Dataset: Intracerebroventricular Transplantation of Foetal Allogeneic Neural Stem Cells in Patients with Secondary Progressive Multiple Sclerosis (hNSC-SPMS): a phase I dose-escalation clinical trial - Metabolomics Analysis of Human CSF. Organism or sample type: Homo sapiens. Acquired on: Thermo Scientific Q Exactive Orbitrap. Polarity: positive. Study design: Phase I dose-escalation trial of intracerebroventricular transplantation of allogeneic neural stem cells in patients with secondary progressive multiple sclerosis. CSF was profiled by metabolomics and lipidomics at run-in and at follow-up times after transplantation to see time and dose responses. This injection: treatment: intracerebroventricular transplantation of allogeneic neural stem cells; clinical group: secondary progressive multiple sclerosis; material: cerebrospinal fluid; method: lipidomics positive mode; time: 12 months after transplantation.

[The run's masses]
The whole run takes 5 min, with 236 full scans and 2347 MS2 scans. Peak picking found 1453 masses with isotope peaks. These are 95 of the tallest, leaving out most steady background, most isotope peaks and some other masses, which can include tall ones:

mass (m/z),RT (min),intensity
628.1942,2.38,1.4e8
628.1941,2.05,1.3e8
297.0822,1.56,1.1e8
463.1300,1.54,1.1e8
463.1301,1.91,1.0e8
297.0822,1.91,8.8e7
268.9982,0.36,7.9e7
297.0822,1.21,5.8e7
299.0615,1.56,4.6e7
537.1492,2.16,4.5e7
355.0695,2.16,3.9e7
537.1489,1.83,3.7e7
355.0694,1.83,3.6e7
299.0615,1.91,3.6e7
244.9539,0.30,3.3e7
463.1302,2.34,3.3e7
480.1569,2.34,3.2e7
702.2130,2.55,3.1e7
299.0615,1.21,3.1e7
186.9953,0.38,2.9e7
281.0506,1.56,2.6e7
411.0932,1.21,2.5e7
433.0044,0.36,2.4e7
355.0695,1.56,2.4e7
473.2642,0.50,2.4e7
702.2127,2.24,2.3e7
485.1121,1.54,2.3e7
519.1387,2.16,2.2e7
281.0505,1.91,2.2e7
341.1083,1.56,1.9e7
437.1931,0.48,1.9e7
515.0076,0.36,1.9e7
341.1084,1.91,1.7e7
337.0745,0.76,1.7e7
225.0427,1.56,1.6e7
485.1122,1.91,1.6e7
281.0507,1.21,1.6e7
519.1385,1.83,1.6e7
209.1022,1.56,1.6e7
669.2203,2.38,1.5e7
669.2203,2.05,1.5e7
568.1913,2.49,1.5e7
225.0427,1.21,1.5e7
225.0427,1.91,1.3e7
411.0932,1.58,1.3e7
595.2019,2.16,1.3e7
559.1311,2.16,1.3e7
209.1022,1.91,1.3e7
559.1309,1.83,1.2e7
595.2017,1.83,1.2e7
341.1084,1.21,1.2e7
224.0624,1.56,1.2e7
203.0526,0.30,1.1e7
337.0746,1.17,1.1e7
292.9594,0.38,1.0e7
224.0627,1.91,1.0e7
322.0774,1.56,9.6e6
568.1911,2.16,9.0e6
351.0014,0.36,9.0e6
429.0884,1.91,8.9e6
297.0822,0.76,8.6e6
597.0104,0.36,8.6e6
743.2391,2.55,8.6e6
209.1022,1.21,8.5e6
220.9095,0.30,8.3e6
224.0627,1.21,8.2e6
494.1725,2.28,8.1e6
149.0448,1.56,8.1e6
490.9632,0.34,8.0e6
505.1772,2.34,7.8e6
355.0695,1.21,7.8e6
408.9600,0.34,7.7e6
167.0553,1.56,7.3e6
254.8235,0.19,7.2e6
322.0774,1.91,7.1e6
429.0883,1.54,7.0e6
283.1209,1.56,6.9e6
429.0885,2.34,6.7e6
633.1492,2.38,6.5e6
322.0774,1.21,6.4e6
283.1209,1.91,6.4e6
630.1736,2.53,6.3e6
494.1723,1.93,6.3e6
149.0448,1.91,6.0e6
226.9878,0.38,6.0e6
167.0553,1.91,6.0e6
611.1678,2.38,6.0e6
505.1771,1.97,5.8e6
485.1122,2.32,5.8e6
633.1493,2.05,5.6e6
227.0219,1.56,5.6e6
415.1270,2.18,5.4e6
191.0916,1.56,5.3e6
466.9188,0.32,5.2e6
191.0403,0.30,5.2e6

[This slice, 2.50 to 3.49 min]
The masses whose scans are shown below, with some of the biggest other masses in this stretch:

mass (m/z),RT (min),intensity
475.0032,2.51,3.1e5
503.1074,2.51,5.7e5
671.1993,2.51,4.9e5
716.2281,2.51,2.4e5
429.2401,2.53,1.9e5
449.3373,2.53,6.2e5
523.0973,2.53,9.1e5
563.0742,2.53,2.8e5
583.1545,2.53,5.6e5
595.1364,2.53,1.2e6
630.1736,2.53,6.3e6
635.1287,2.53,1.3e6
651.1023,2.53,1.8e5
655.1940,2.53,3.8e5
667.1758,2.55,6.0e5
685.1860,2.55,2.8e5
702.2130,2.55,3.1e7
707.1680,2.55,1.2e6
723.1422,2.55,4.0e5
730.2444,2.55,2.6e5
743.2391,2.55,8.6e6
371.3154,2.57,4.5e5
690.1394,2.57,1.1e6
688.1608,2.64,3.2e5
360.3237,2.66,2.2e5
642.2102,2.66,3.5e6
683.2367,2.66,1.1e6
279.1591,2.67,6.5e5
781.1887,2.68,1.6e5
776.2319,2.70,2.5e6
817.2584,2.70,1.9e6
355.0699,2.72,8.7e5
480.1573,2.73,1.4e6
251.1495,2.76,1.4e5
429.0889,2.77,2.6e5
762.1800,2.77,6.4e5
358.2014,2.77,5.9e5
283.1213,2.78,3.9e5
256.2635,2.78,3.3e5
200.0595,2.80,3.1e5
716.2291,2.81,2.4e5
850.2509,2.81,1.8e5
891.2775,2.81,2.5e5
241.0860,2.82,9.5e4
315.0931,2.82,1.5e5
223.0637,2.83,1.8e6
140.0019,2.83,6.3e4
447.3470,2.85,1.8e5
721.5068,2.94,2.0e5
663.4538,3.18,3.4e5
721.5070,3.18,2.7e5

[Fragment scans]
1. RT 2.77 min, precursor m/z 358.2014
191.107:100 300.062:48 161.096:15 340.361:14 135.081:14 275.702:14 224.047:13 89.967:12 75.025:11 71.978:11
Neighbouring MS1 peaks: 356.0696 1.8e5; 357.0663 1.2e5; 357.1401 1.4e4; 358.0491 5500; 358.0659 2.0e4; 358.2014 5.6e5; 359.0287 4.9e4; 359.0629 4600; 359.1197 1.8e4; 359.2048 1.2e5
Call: [M+NH4]+ of C21H24O4; best candidate, uncertain: Bisphenol A diglycidyl ether, CC(C)(c1ccc(OCC2CO2)cc1)c1ccc(OCC2CO2)cc1. Class: Benzene and substituted derivatives.
Structure candidates for C21H24O4 [M+NH4]+, most likely first:
- Bisphenol A diglycidyl ether, CC(C)(c1ccc(OCC2CO2)cc1)c1ccc(OCC2CO2)cc1 68%
- none of these 32%
Assigned peaks:
- 135.081 C9H11O+
- 161.096 C11H13O+
- 191.107 C12H15O2+

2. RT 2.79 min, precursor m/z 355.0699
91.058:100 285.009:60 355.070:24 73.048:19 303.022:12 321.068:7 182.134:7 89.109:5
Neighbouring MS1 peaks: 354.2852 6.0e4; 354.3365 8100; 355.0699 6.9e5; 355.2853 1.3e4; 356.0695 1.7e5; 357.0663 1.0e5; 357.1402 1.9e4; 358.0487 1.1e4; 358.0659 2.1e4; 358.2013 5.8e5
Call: Reads as siloxane background ion.

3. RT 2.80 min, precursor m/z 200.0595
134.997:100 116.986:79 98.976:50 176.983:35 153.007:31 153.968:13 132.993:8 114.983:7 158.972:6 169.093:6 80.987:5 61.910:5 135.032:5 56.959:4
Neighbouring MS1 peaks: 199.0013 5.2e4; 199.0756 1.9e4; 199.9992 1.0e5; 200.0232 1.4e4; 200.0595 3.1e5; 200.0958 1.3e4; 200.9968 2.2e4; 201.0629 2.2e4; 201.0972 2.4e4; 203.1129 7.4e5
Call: Likely calcium adduct ion: CaC8H13N2Na+.

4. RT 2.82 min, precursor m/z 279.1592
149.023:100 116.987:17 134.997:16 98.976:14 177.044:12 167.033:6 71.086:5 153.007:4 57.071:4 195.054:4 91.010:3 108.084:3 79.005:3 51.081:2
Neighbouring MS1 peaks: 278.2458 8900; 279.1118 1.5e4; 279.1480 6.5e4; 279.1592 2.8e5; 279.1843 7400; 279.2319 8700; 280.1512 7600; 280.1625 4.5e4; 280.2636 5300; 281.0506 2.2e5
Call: [M+H]+ of C16H22O4; best candidate, uncertain: MEHP, CCCCC(CC)COC(=O)c1ccccc1C(=O)O. Class: Benzene and substituted derivatives.
Structure candidates for C16H22O4 [M+H]+, most likely first:
- MEHP, CCCCC(CC)COC(=O)c1ccccc1C(=O)O 54%
- Dibutyl phthalate, CCCCOC(=O)c1ccccc1C(=O)OCCCC 8%
- Octyl hydrogen phthalate, CCCCCCCCOC(=O)c1ccccc1C(=O)O 6%
- Diisobutyl phthalate, CC(C)COC(=O)c1ccccc1C(=O)OCC(C)C 4%
- none of these 28%
Assigned peaks:
- 57.071 C4H9+
- 71.086 C5H11+
- 149.023 C8H5O3+

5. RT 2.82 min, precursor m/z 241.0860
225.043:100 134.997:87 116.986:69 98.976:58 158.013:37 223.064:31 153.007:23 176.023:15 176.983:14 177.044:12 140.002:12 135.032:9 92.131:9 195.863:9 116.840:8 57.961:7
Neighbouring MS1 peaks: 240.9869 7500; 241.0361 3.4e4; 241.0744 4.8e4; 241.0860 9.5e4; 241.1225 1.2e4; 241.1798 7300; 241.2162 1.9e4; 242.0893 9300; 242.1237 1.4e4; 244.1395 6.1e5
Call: Likely calcium adduct ion: CaC9H17N2O3+. The spectrum may be mixed.

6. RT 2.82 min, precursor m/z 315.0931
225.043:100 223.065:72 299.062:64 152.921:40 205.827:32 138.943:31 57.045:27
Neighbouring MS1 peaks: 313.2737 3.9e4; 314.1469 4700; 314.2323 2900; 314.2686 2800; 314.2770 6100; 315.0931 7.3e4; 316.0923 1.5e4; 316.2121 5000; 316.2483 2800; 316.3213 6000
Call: Reads as siloxane background ion.

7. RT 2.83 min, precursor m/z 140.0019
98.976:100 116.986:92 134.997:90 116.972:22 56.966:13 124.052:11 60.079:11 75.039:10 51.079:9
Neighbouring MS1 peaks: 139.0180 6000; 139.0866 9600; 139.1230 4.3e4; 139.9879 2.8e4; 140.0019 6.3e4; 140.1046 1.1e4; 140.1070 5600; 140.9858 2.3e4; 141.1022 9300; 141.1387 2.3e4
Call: Reads as inorganic or metal-containing ion. The spectrum may be mixed.

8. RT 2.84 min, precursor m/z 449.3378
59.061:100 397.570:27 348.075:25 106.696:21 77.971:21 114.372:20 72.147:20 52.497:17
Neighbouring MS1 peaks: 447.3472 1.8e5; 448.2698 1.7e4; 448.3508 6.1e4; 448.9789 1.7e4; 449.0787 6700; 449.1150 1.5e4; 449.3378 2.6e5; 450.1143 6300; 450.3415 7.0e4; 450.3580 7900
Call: Best ion formula, uncertain: C26H45N2O4+. Much of the strong signal is not assigned to this ion.

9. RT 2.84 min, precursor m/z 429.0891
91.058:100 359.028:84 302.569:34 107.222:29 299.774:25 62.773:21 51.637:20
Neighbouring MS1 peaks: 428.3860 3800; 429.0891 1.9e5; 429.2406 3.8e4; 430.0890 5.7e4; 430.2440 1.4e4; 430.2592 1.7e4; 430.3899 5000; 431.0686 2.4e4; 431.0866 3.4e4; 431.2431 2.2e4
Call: Reads as siloxane background ion. A better scan would help confirm this.

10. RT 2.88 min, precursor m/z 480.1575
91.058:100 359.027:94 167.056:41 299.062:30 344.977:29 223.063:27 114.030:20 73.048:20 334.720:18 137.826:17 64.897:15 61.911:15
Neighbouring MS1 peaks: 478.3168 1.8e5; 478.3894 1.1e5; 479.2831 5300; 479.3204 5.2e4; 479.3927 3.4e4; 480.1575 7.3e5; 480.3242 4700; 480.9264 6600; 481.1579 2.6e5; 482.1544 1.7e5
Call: Reads as siloxane background ion.

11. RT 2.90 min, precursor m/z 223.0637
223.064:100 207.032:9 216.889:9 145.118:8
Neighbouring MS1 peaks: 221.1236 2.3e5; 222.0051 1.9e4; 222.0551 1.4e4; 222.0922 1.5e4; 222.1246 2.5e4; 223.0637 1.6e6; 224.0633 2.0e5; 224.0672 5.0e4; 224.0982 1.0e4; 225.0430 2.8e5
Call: Best ion formula, uncertain: C9H19S3+. A better scan would help confirm this.

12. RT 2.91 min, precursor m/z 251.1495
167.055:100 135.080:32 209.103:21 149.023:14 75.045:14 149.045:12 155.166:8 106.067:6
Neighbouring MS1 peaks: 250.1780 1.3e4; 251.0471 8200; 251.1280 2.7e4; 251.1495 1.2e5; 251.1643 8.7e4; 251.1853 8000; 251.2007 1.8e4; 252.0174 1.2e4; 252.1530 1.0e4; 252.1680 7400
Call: No annotation. The spectrum may be mixed.

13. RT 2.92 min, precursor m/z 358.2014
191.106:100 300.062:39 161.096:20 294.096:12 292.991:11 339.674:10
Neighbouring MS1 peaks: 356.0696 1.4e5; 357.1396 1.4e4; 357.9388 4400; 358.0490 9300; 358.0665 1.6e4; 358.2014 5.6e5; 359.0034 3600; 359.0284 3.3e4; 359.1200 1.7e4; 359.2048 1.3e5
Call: Ion formula C21H28NO4+; adduct and structure open. A better scan would help confirm this.

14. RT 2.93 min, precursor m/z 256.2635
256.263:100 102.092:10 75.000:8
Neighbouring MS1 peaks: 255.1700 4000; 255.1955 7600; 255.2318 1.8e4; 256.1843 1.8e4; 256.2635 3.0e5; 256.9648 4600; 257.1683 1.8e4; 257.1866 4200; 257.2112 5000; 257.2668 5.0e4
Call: Ion formula C16H34NO+; adduct and structure open. A better scan would help confirm this.
Structure candidates for C16H33NO [M+H]+, most likely first:
- Palmitamide, CCCCCCCCCCCCCCCC(N)=O 12%
- none of these 88%
Assigned peaks:
- 102.092 C5H12NO+
- 256.263 C16H34NO+ precursor

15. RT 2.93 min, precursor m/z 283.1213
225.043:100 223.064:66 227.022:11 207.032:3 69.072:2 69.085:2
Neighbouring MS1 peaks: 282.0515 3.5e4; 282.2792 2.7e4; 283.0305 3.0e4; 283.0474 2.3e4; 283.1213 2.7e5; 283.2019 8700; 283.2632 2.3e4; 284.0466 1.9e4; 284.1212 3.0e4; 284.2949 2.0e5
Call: Reads as siloxane background ion.

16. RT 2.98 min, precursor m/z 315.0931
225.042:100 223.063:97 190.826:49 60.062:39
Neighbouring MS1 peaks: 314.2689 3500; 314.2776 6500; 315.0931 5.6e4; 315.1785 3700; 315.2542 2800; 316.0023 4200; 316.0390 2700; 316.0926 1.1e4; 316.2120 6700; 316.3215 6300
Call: Reads as siloxane background ion. A better scan would help confirm this.

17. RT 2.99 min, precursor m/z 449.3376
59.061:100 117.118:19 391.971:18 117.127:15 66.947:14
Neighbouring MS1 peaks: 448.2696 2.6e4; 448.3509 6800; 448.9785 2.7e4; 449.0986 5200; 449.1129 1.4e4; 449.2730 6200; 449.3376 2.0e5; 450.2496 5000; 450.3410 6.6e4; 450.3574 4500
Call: Best ion formula, uncertain: C26H45N2O4+.
Assigned peaks:
- 59.061 C2H7N2+
- 117.127 C7H17O+

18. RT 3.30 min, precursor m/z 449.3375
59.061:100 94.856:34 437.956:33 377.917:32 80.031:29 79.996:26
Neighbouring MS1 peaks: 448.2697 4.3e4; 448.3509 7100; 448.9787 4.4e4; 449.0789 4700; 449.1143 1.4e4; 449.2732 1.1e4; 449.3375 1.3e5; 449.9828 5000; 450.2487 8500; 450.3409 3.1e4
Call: Best ion formula, uncertain: C26H45N2O4+. A better scan would help confirm this. Much of the strong signal is not assigned to this ion.

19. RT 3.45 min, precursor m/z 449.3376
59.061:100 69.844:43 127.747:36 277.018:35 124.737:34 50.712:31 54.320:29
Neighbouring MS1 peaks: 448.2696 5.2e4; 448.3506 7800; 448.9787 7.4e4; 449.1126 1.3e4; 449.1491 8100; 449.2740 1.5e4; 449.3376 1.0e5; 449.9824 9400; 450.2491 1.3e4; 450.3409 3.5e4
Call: Best ion formula, uncertain: C26H45N2O4+. A better scan would help confirm this. Much of the strong signal is not assigned to this ion. The spectrum may be mixed.

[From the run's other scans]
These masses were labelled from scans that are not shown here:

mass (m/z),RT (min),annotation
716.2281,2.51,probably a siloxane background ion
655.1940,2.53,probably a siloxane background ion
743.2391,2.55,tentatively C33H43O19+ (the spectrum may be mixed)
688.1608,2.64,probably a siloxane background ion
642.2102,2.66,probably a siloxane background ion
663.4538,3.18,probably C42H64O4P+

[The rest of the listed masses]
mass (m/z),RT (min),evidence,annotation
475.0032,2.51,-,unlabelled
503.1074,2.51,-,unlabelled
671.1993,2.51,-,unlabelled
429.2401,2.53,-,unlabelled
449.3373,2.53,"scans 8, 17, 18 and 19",tentatively C26H45N2O4+ (the spectrum may be mixed)
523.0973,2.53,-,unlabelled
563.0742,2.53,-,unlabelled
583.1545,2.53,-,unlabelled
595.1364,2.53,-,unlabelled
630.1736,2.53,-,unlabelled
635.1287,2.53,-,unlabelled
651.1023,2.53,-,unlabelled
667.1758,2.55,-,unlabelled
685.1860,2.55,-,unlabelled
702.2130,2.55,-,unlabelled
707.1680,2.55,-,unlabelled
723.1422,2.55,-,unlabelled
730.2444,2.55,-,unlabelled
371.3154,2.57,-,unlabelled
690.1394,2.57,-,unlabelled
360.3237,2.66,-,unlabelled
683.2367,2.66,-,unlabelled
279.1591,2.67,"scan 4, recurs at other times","tentatively MEHP, C16H22O4 [M+H]+, usually a lab contaminant (perhaps background, or a peak's tail)"
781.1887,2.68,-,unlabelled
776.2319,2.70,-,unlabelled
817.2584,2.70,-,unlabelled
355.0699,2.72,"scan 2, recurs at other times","probably a siloxane background ion (perhaps background, or a peak's tail)"
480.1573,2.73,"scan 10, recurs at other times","probably a siloxane background ion (perhaps background, or a peak's tail)"
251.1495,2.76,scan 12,unlabelled
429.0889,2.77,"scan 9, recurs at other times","probably a siloxane background ion (perhaps background, or a peak's tail)"
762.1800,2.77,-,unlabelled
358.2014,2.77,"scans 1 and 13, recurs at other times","tentatively Bisphenol A diglycidyl ether, C21H24O4 [M+NH4]+, usually a lab contaminant (perhaps background, or a peak's tail)"
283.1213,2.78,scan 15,probably a siloxane background ion
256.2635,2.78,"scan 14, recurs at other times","probably C16H34NO+ (perhaps background, or a peak's tail)"
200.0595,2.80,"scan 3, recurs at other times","probably a calcium adduct ion (perhaps background, or a peak's tail)"
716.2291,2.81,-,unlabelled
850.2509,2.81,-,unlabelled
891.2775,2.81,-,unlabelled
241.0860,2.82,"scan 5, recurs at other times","probably a calcium adduct ion (perhaps background, or a peak's tail)"
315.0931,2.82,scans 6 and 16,probably a siloxane background ion
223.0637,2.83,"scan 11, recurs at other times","tentatively C9H19S3+ (perhaps background, or a peak's tail)"
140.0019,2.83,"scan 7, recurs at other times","probably an inorganic or metal-containing ion (perhaps background, or a peak's tail)"
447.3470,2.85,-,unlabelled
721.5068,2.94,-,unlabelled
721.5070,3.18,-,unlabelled